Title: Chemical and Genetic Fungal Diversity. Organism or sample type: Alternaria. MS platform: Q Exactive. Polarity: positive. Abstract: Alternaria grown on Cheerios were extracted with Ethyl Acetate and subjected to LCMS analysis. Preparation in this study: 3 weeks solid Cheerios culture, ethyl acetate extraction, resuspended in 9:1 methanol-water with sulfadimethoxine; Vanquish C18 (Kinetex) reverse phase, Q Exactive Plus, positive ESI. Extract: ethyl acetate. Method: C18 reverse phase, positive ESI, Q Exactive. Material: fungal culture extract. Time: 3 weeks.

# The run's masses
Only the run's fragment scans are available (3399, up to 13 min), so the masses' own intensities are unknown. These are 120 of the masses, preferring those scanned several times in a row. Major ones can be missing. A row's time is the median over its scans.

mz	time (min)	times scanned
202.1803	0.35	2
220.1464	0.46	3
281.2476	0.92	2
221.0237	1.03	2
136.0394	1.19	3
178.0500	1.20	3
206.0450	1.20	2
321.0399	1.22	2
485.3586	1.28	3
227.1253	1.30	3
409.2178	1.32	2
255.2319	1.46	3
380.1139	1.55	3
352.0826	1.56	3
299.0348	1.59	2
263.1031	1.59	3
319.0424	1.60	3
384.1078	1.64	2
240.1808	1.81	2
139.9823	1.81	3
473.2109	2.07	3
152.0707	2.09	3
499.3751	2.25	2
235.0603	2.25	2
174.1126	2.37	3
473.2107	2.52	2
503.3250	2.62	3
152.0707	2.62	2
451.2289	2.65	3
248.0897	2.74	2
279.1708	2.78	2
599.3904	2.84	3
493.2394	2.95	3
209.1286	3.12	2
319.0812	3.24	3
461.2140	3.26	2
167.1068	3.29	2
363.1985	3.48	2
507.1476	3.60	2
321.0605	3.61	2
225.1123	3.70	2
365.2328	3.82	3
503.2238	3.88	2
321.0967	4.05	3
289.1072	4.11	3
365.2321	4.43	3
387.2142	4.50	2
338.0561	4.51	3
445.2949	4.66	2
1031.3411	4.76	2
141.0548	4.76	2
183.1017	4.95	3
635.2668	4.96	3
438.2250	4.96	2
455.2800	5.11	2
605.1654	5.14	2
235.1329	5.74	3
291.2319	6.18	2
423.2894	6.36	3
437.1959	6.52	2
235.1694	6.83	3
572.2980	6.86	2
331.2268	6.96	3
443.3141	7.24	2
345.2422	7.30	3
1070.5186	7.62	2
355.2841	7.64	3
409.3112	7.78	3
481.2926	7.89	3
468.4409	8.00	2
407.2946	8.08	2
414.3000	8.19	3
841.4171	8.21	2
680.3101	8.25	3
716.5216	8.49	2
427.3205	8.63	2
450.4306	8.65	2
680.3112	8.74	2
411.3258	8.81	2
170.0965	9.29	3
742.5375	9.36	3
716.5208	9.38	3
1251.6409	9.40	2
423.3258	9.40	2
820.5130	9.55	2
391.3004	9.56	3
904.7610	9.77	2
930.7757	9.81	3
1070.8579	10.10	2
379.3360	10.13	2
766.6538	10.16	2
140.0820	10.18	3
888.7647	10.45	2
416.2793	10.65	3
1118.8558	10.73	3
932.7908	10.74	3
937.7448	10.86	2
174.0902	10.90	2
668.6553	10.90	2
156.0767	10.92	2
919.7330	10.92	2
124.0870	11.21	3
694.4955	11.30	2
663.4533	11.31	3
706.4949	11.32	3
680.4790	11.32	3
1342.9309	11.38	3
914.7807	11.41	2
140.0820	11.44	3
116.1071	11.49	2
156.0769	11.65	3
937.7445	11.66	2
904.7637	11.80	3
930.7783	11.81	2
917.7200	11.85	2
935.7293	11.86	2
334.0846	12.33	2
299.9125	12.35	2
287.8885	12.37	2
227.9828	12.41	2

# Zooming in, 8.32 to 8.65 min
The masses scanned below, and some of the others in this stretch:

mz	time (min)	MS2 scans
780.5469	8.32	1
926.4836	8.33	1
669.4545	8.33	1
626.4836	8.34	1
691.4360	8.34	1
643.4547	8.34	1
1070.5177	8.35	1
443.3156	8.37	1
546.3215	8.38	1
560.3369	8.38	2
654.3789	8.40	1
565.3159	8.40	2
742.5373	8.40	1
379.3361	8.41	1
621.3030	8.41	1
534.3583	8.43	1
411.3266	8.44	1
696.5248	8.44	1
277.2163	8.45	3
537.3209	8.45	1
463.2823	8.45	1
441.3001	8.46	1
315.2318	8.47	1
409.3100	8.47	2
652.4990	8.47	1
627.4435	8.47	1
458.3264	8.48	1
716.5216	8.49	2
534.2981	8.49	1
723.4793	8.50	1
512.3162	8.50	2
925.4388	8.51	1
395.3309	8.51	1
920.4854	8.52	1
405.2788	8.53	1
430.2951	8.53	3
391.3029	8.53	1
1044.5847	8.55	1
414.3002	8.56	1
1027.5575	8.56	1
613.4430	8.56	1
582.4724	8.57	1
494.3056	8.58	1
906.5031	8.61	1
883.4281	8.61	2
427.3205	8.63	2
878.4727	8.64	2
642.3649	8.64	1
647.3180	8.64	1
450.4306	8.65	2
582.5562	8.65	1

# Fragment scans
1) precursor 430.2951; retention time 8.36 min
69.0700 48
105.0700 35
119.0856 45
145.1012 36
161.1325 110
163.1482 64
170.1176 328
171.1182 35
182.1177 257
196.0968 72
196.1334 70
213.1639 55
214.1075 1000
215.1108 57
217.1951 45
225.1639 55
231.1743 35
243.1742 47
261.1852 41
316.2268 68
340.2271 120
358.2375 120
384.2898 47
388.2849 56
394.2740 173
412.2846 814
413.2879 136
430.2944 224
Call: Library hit: CCC(C)c1c(O)c(C(=O)C2C3C(C)CC(C)CC3C=CC2C2(C)OC2C)c(O)n1C; C26H39NO4; [M+H]+.
Peak formulas, by exact mass:
- 430.2944 precursor
- 412.2846 C26H38NO3+ loss of H2O
- 394.2740 C26H36NO2+ loss of 2 H2O
- 388.2849 C24H38NO3+ loss of C2H2O
- 384.2898 C25H38NO2+ loss of CH2O2
- 358.2375 C22H32NO3+ (piece *C1C=CC2CC(C)CC(C)C2C1C(=O)c1c(O)c(C(C)CC)n(C)c1O)
- 340.2271 C22H30NO2+ loss of C4H10O2
- 316.2268 C20H30NO2+ loss of C6H10O2
- 261.1852 C17H25O2+ (piece *C(=O)C1C2C(C)CC(C)CC2C=CC1C1(C)OC1C)
- 243.1742 C17H23O+ loss of C9H17NO3
- 231.1743 C16H23O+ loss of C10H17NO3
- 225.1639 C17H21+
- 217.1951 C16H25+
- 214.1075 C10H16NO4+
- 213.1639 C16H21+
- 196.1334 C11H18NO2+
- 196.0968 C10H14NO3+ (piece *C(=O)c1c(O)c(C(C)CC)n(C)c1O)
- 182.1177 C10H16NO2+
- 170.1176 C9H16NO2+ (piece *c1c(O)c(C(C)CC)n(C)c1O)
- 163.1482 C12H19+
- 161.1325 C12H17+
- 145.1012 C11H13+
- 119.0856 C9H11+
- 105.0700 C8H9+
- 69.0700 C5H9+

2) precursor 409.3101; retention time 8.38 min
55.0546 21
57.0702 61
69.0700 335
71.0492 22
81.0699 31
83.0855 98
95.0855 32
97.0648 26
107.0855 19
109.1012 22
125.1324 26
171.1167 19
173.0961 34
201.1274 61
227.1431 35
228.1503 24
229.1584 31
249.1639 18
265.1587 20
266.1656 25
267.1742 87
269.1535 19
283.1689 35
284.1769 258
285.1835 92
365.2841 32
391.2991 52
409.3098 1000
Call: Tentative composition C28H41O2+.
Peak formulas, by exact mass:
- 409.3098 precursor
- 391.2991 C28H39O+ loss of H2O
- 365.2841 C26H37O+ loss of C2H4O
- 284.1769 C19H24O2+•
- 283.1689 C19H23O2+ loss of C9H18
- 269.1535 C18H21O2+ loss of C10H20
- 267.1742 C19H23O+ loss of C9H18O
- 265.1587 C19H21O+ loss of C9H20O
- 249.1639 C19H21+ loss of C9H20O2
- 229.1584 C16H21O+ loss of C12H20O
- 227.1431 C16H19O+ loss of C12H22O
- 201.1274 C14H17O+
- 173.0961 C12H13O+
- 171.1167 C13H15+
- 125.1324 C9H17+
- 109.1012 C8H13+
- 107.0855 C8H11+
- 97.0648 C6H9O+
- 95.0855 C7H11+
- 83.0855 C6H11+
- 81.0699 C6H9+
- 71.0492 C4H7O+
- 69.0700 C5H9+
- 57.0702 C4H9+
- 55.0546 C4H7+

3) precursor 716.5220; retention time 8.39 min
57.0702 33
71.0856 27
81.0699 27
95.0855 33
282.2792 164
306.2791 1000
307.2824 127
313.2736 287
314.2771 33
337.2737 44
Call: Ion formula C39H75NO8P+; adduct and structure open.
Peak formulas, by exact mass:
- 337.2737 C21H37O3+
- 313.2736 C19H37O3+
- 306.2791 C20H36NO+
- 282.2792 C18H36NO+

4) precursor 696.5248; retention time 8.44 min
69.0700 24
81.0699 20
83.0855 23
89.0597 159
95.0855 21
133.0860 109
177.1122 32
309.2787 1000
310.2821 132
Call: Tentatively CCCCCCCCC=CCCCCCCCC(=O)OCCOCCOCCOCCOCCOCCOCCOCCOCCO or a related isomer (C36H70O11, [M+NH4]+).
Peak formulas, by exact mass:
- 309.2787 C20H37O2+
- 133.0860 C6H13O3+
- 89.0597 C4H9O2+

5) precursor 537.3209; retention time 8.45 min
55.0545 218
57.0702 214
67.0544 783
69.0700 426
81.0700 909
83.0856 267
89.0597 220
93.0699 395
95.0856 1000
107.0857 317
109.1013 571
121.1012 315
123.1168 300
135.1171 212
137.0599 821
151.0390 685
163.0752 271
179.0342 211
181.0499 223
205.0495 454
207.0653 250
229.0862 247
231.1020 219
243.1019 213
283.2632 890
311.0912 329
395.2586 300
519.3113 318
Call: Tentative composition C33H45O6+.
Peak formulas, by exact mass:
- 519.3113 C33H43O5+ loss of H2O
- 395.2586 C26H35O3+ loss of C7H10O3
- 311.0912 C18H15O5+
- 283.2632 C18H35O2+
- 243.1019 C15H15O3+
- 231.1020 C14H15O3+
- 229.0862 C14H13O3+
- 207.0653 C11H11O4+
- 205.0495 C11H9O4+
- 181.0499 C9H9O4+
- 179.0342 C9H7O4+
- 163.0752 C10H11O2+
- 151.0390 C8H7O3+
- 137.0599 C8H9O2+
- 135.1171 C10H15+
- 123.1168 C9H15+
- 121.1012 C9H13+
- 109.1013 C8H13+
- 107.0857 C8H11+
- 95.0856 C7H11+
- 93.0699 C7H9+
- 83.0856 C6H11+
- 81.0700 C6H9+
- 69.0700 C5H9+
- 67.0544 C5H7+
- 57.0702 C4H9+
- 55.0545 C4H7+

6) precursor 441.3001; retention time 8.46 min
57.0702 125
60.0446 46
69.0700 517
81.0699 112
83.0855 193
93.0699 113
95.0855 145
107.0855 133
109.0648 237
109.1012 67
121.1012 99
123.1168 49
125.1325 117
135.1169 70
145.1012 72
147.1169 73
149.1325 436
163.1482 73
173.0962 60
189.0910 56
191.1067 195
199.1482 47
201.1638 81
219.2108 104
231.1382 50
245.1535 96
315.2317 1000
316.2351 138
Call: Tentative composition C28H41O4+.
Peak formulas, by exact mass:
- 315.2317 C21H31O2+ loss of C7H10O2
- 245.1535 C16H21O2+ loss of C12H20O2
- 231.1382 C15H19O2+
- 219.2108 C16H27+
- 201.1638 C15H21+
- 199.1482 C15H19+
- 191.1067 C12H15O2+
- 189.0910 C12H13O2+
- 173.0962 C12H13O+
- 163.1482 C12H19+
- 149.1325 C11H17+
- 147.1169 C11H15+
- 145.1012 C11H13+
- 135.1169 C10H15+
- 125.1325 C9H17+
- 123.1168 C9H15+
- 121.1012 C9H13+
- 109.1012 C8H13+
- 109.0648 C7H9O+
- 107.0855 C8H11+
- 95.0855 C7H11+
- 93.0699 C7H9+
- 83.0855 C6H11+
- 81.0699 C6H9+
- 69.0700 C5H9+
- 57.0702 C4H9+

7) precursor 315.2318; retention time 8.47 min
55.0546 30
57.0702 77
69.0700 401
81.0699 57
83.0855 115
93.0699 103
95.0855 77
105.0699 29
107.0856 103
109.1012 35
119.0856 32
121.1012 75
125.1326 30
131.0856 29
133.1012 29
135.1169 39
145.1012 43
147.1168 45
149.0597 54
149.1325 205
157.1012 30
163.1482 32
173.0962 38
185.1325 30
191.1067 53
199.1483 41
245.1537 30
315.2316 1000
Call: Ion formula C21H31O2+; adduct and structure open.
Peak formulas, by exact mass:
- 315.2316 precursor
- 245.1537 C16H21O2+ loss of C5H10
- 199.1483 C15H19+ loss of C6H12O2
- 191.1067 C12H15O2+ loss of C9H16
- 185.1325 C14H17+ loss of C7H14O2
- 173.0962 C12H13O+ loss of C9H18O
- 163.1482 C12H19+ loss of C9H12O2
- 157.1012 C12H13+ loss of C9H18O2
- 149.1325 C11H17+ loss of C10H14O2
- 149.0597 C9H9O2+ loss of C12H22
- 147.1168 C11H15+ loss of C10H16O2
- 145.1012 C11H13+ loss of C10H18O2
- 135.1169 C10H15+ loss of C11H16O2
- 133.1012 C10H13+ loss of C11H18O2
- 131.0856 C10H11+ loss of C11H20O2
- 125.1326 C9H17+ loss of C12H14O2
- 121.1012 C9H13+ loss of C12H18O2
- 119.0856 C9H11+ loss of C12H20O2
- 109.1012 C8H13+
- 107.0856 C8H11+
- 105.0699 C8H9+
- 95.0855 C7H11+
- 93.0699 C7H9+
- 83.0855 C6H11+
- 81.0699 C6H9+
- 69.0700 C5H9+
- 57.0702 C4H9+
- 55.0546 C4H7+

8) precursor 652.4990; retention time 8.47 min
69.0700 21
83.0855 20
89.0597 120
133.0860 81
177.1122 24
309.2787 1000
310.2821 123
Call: Tentatively CCCCCCCCC=CCCCCCCCC(=O)OCCOCCOCCOCCOCCOCCOCCOCCO or a related isomer (C34H66O10, [M+NH4]+).
Peak formulas, by exact mass:
- 309.2787 C20H37O2+

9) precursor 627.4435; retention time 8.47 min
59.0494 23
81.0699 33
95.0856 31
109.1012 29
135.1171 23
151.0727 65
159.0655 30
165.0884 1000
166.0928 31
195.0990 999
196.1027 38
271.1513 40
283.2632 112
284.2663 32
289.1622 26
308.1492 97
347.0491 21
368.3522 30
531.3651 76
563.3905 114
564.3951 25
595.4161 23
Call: No annotation.

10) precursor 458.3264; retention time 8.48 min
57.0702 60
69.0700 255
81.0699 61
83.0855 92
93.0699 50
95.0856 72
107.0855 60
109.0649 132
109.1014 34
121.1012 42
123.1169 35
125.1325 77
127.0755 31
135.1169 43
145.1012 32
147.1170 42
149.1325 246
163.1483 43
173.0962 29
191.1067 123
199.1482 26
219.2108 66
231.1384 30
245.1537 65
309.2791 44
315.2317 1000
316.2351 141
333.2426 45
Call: Ion formula C28H44NO4+; adduct and structure open.
Peak formulas, by exact mass:
- 333.2426 C21H33O3+ loss of C7H11NO
- 315.2317 C21H31O2+ loss of C7H13NO2
- 309.2791 C20H37O2+ loss of C8H7NO2
- 245.1537 C16H21O2+
- 219.2108 C16H27+
- 191.1067 C12H15O2+
- 163.1483 C12H19+
- 149.1325 C11H17+
- 147.1170 C11H15+
- 135.1169 C10H15+
- 125.1325 C9H17+
- 121.1012 C9H13+
- 109.0649 C7H9O+
- 107.0855 C8H11+
- 95.0856 C7H11+
- 93.0699 C7H9+
- 83.0855 C6H11+
- 81.0699 C6H9+
- 69.0700 C5H9+
- 57.0702 C4H9+

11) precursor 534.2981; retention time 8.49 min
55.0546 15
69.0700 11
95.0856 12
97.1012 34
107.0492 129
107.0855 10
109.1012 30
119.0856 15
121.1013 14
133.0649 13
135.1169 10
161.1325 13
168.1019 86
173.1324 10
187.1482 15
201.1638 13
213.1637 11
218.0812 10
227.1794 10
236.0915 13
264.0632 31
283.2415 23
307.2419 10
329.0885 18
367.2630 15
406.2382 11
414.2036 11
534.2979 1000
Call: Ranked ion formulas (unconfirmed): C29H45NO6P+ 0.60. Top candidate: [M+H]+ of C29H44NO6P. Under C29H45NO6P+: peaks explained: 414.2036 C20H33NO6P+, 406.2382 C26H32NO3+, 367.2630 C25H35O2+, 307.2419 C23H31+, 283.2415 C21H31+, 264.0632 C9H15NO6P+, 227.1794 C17H23+, 218.0812 C12H12NO3+, 213.1637 C16H21+, 201.1638 C15H21+, 187.1482 C14H19+, 173.1324 C13H17+, 168.1019 C9H14NO2+, 161.1325 C12H17+, 135.1169 C10H15+, 133.0649 C9H9O+, 121.1013 C9H13+, 119.0856 C9H11+, 109.1012 C8H13+, 107.0855 C8H11+, 107.0492 C7H7O+, 97.1012 C7H13+, 95.0856 C7H11+, 69.0700 C5H9+, 55.0546 C4H7+.

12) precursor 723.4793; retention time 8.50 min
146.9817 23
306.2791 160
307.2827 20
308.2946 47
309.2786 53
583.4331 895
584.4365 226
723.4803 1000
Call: Ranked ion formulas (unconfirmed): C39H67N2O10+ 0.45.

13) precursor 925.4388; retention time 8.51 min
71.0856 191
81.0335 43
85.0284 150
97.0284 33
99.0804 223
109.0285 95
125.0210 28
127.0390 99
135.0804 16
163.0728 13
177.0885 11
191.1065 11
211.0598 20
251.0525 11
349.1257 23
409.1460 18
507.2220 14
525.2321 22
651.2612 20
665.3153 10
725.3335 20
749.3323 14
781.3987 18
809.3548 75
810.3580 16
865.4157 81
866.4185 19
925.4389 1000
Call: Ion C44H70NaO19+, likely [M+Na]+ of C44H70O19; structure open.
Peak formulas, by exact mass:
- 925.4389 precursor
- 809.3548 C38H58NaO17+ loss of C6H12O2
- 725.3335 C34H54NaO15+
- 651.2612 C30H44NaO14+
- 507.2220 C26H35O10+
- 409.1460 C18H26NaO9+
- 349.1257 C16H22NaO7+
- 251.0525 C10H12NaO6+
- 211.0598 C10H11O5+
- 191.1065 C12H15O2+
- 177.0885 C9H14NaO2+
- 163.0728 C8H12NaO2+
- 135.0804 C9H11O+
- 127.0390 C6H7O3+
- 125.0210 C4H6NaO3+
- 109.0285 C6H5O2+
- 99.0804 C6H11O+
- 97.0284 C5H5O2+
- 85.0284 C4H5O2+
- 81.0335 C5H5O+
- 71.0856 C5H11+

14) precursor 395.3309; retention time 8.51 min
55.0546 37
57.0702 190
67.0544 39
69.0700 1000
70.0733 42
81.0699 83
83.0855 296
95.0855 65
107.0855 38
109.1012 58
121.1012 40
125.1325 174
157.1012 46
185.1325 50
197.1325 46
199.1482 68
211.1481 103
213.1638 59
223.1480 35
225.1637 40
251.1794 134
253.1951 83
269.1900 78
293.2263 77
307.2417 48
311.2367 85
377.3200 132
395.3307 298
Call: Ion formula C28H43O+; adduct and structure open. Likely class: Steroids and steroid derivatives.
Peak formulas, by exact mass:
- 395.3307 precursor
- 377.3200 C28H41+ loss of H2O
- 311.2367 C22H31O+ loss of C6H12
- 307.2417 C23H31+ loss of C5H12O
- 293.2263 C22H29+ loss of C6H14O
- 269.1900 C19H25O+ loss of C9H18
- 253.1951 C19H25+ loss of C9H18O
- 251.1794 C19H23+ loss of C9H20O
- 213.1638 C16H21+ loss of C12H22O
- 211.1481 C16H19+ loss of C12H24O
- 199.1482 C15H19+ loss of C13H24O
- 197.1325 C15H17+ loss of C13H26O
- 185.1325 C14H17+
- 157.1012 C12H13+
- 125.1325 C9H17+
- 109.1012 C8H13+
- 95.0855 C7H11+
- 83.0855 C6H11+
- 81.0699 C6H9+
- 69.0700 C5H9+
- 57.0702 C4H9+

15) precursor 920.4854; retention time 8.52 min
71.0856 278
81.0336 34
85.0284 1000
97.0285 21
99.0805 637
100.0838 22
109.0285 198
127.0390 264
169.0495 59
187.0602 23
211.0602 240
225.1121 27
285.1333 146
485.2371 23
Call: Comes out with scan 13, and together they fit one molecule, C44H70O19, as [M+Na]+ there and [M+NH4]+ here. That would make the ion C44H74NO19+.
Peak formulas, by exact mass:
- 285.1333 C14H21O6+
- 211.0602 C10H11O5+
- 169.0495 C8H9O4+
- 127.0390 C6H7O3+
- 109.0285 C6H5O2+
- 99.0805 C6H11O+
- 85.0284 C4H5O2+
- 71.0856 C5H11+

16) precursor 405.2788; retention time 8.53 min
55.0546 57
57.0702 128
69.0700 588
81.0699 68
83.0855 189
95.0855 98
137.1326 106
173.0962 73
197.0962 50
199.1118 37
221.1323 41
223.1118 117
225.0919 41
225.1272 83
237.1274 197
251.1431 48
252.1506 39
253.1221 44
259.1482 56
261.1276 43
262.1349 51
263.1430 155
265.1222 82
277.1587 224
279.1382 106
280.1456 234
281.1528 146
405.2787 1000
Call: Tentative composition C28H37O2+.
Peak formulas, by exact mass:
- 405.2787 precursor
- 281.1528 C19H21O2+ loss of C9H16
- 280.1456 C19H20O2+•
- 279.1382 C19H19O2+ loss of C9H18
- 277.1587 C20H21O+ loss of C8H16O
- 265.1222 C18H17O2+ loss of C10H20
- 263.1430 C19H19O+ loss of C9H18O
- 261.1276 C19H17O+ loss of C9H20O
- 259.1482 C20H19+ loss of C8H18O2
- 253.1221 C17H17O2+ loss of C11H20
- 251.1431 C18H19O+ loss of C10H18O
- 237.1274 C17H17O+ loss of C11H20O
- 225.1272 C16H17O+ loss of C12H20O
- 225.0919 C15H13O2+ loss of C13H24
- 223.1118 C16H15O+ loss of C12H22O
- 221.1323 C17H17+ loss of C11H20O2
- 199.1118 C14H15O+
- 197.0962 C14H13O+
- 173.0962 C12H13O+
- 137.1326 C10H17+
- 95.0855 C7H11+
- 83.0855 C6H11+
- 81.0699 C6H9+
- 69.0700 C5H9+
- 57.0702 C4H9+
- 55.0546 C4H7+

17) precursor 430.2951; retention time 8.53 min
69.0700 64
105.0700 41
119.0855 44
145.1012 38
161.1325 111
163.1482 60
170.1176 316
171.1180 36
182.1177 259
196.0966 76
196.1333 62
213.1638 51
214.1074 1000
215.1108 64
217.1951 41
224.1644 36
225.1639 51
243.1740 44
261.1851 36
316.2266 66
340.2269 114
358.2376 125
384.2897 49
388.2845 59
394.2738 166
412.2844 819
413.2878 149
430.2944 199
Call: Level 2: C26H39NO4 | [M+H]+ | CCC(C)c1c(O)c(C(=O)C2C3C(C)CC(C)CC3C=CC2C2(C)OC2C)c(O)n1C.
Peak formulas, by exact mass:
- 430.2944 precursor
- 412.2844 C26H38NO3+ loss of H2O
- 394.2738 C26H36NO2+ loss of 2 H2O
- 388.2845 C24H38NO3+ loss of C2H2O
- 384.2897 C25H38NO2+ loss of CH2O2
- 358.2376 C22H32NO3+ (piece *C1C=CC2CC(C)CC(C)C2C1C(=O)c1c(O)c(C(C)CC)n(C)c1O)
- 340.2269 C22H30NO2+ loss of C4H10O2
- 316.2266 C20H30NO2+ loss of C6H10O2
- 261.1851 C17H25O2+ (piece *C(=O)C1C2C(C)CC(C)CC2C=CC1C1(C)OC1C)
- 243.1740 C17H23O+ loss of C9H17NO3
- 225.1639 C17H21+
- 224.1644 C13H22NO2+
- 217.1951 C16H25+
- 214.1074 C10H16NO4+
- 213.1638 C16H21+
- 196.1333 C11H18NO2+
- 196.0966 C10H14NO3+ (piece *C(=O)c1c(O)c(C(C)CC)n(C)c1O)
- 182.1177 C10H16NO2+
- 170.1176 C9H16NO2+ (piece *c1c(O)c(C(C)CC)n(C)c1O)
- 163.1482 C12H19+
- 161.1325 C12H17+
- 145.1012 C11H13+
- 119.0855 C9H11+
- 105.0700 C8H9+
- 69.0700 C5H9+

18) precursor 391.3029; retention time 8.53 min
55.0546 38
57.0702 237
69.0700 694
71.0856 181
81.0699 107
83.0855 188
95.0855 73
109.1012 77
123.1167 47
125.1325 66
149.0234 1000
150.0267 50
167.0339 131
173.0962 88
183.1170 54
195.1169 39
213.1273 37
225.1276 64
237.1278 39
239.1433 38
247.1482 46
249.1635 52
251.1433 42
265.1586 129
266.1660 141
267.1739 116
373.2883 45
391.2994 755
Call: Small ions: 125.1325 C9H17+, 109.1012 C8H13+, 95.0855 C7H11+, 83.0855 C6H11+, 81.0699 C6H9+, 71.0856 C5H11+, 69.0700 C5H9+, 57.0702 C4H9+.

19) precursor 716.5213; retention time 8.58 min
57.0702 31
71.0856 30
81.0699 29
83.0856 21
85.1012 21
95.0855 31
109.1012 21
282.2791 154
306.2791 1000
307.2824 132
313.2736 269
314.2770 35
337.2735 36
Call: Ion formula C39H75NO8P+; adduct and structure open.
Peak formulas, by exact mass:
- 313.2736 C19H37O3+
- 306.2791 C20H36NO+
- 282.2791 C18H36NO+

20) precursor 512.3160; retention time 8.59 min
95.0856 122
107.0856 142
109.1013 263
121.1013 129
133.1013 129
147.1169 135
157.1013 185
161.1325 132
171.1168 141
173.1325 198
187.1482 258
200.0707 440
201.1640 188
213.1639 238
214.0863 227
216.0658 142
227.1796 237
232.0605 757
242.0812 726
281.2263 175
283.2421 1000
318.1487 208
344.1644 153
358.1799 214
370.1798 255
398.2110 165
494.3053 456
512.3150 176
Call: Tentative composition C34H42NO3+.
Peak formulas, by exact mass:
- 512.3150 precursor
- 494.3053 C34H40NO2+ loss of H2O
- 398.2110 C27H28NO2+ loss of C7H14O
- 370.1798 C25H24NO2+ loss of C9H18O
- 358.1799 C24H24NO2+ loss of C10H18O
- 344.1644 C23H22NO2+ loss of C11H20O
- 318.1487 C21H20NO2+ loss of C13H22O
- 283.2421 C21H31+
- 281.2263 C21H29+
- 242.0812 C14H12NO3+
- 227.1796 C17H23+
- 216.0658 C12H10NO3+
- 214.0863 C13H12NO2+
- 213.1639 C16H21+
- 201.1640 C15H21+
- 200.0707 C12H10NO2+
- 187.1482 C14H19+
- 173.1325 C13H17+
- 171.1168 C13H15+
- 161.1325 C12H17+
- 157.1013 C12H13+
- 147.1169 C11H15+
- 133.1013 C10H13+
- 121.1013 C9H13+
- 109.1013 C8H13+
- 107.0856 C8H11+
- 95.0856 C7H11+

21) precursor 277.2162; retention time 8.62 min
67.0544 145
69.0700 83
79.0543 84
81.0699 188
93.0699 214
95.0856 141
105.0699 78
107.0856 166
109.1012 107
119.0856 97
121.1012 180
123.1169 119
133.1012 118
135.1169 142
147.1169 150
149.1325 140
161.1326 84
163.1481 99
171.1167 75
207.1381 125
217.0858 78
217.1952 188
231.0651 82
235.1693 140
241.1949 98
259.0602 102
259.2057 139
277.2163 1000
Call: Ion formula C18H29O2+; adduct and structure open.
Peak formulas, by exact mass:
- 277.2163 precursor
- 259.2057 C18H27O+ loss of H2O
- 241.1949 C18H25+ loss of 2 H2O
- 235.1693 C15H23O2+ loss of C3H6
- 217.1952 C16H25+ loss of C2H4O2
- 207.1381 C13H19O2+ loss of C5H10
- 163.1481 C12H19+ loss of C6H10O2
- 161.1326 C12H17+ loss of C6H12O2
- 149.1325 C11H17+ loss of C7H12O2
- 147.1169 C11H15+ loss of C7H14O2
- 135.1169 C10H15+ loss of C8H14O2
- 133.1012 C10H13+ loss of C8H16O2
- 123.1169 C9H15+ loss of C9H14O2
- 121.1012 C9H13+ loss of C9H16O2
- 119.0856 C9H11+ loss of C9H18O2
- 109.1012 C8H13+ loss of C10H16O2
- 107.0856 C8H11+ loss of C10H18O2
- 105.0699 C8H9+ loss of C10H20O2
- 95.0856 C7H11+ loss of C11H18O2
- 93.0699 C7H9+ loss of C11H20O2
- 81.0699 C6H9+ loss of C12H20O2
- 79.0543 C6H7+ loss of C12H22O2
- 69.0700 C5H9+
- 67.0544 C5H7+

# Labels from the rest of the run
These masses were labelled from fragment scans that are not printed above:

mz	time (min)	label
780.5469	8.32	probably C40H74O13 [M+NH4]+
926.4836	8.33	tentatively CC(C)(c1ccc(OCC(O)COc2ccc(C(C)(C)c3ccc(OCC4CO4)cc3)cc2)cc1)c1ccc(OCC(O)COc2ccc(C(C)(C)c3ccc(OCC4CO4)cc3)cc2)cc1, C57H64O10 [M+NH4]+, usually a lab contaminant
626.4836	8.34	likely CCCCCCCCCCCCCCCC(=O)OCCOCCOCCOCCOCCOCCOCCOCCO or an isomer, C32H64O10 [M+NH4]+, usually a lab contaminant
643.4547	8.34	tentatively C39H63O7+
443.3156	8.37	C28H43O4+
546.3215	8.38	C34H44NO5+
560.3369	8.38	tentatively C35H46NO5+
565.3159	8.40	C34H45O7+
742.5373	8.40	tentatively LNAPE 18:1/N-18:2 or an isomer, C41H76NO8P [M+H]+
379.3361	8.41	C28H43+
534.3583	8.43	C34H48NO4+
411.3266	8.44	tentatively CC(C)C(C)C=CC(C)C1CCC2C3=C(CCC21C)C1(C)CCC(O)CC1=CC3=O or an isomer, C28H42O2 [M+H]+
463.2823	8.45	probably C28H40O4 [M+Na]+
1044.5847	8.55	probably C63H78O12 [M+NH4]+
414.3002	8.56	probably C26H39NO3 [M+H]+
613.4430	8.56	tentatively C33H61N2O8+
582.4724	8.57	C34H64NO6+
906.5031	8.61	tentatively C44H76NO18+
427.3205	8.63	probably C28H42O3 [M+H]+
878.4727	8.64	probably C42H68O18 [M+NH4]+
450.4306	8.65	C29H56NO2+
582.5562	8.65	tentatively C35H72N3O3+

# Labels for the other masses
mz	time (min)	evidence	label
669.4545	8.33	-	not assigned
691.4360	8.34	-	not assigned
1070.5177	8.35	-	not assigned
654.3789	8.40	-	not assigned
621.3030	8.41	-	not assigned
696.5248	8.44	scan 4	tentatively CCCCCCCCC=CCCCCCCCC(=O)OCCOCCOCCOCCOCCOCCOCCOCCOCCO or an isomer, C36H70O11 [M+NH4]+, usually a lab contaminant
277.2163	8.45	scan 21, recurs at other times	C18H29O2+ (perhaps background, or a peak's tail)
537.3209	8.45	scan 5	tentatively C33H45O6+
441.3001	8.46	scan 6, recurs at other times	tentatively C28H41O4+ (perhaps background, or a peak's tail)
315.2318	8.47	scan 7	C21H31O2+
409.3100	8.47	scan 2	tentatively C28H41O2+
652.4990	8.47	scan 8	tentatively CCCCCCCCC=CCCCCCCCC(=O)OCCOCCOCCOCCOCCOCCOCCOCCO or an isomer, C34H66O10 [M+NH4]+, usually a lab contaminant
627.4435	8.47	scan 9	not assigned
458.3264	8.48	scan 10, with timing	probably [M+NH4]+ of the molecule that gives 463.2823 (C28H40O4)
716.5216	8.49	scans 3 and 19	C39H75NO8P+
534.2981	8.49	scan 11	not assigned
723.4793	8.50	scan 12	not assigned
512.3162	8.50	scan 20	tentatively C34H42NO3+
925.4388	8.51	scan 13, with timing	probably [M+Na]+ of the molecule that gives 920.4854 (C44H70O19)
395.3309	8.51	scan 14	C28H43O+
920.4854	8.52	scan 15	probably C44H70O19 [M+NH4]+
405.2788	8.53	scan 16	tentatively C28H37O2+
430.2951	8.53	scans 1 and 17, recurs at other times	putatively CCC(C)c1c(O)c(C(=O)C2C3C(C)CC(C)CC3C=CC2C2(C)OC2C)c(O)n1C, C26H39NO4 [M+H]+ (perhaps background, or a peak's tail)
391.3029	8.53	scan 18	not assigned
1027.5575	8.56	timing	probably [M+H]+ of the molecule that gives 1044.5847 (C63H78O12)
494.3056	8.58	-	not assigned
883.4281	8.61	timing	probably [M+Na]+ of the molecule that gives 878.4727 (C42H68O18)
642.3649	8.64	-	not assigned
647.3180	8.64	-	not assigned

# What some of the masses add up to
- At 8.45 min, 2 masses probably come from one molecule, C28H40O4: 463.2823 [M+Na]+ and 458.3264 [M+NH4]+.
- At 8.52 min, 2 masses probably come from one molecule, C44H70O19: 920.4854 [M+NH4]+ and 925.4388 [M+Na]+.
- At 8.55 min, 2 masses probably come from one molecule, C63H78O12: 1044.5847 [M+NH4]+ and 1027.5575 [M+H]+.
- At 8.64 min, 2 masses probably come from one molecule, C42H68O18: 878.4727 [M+NH4]+ and 883.4281 [M+Na]+.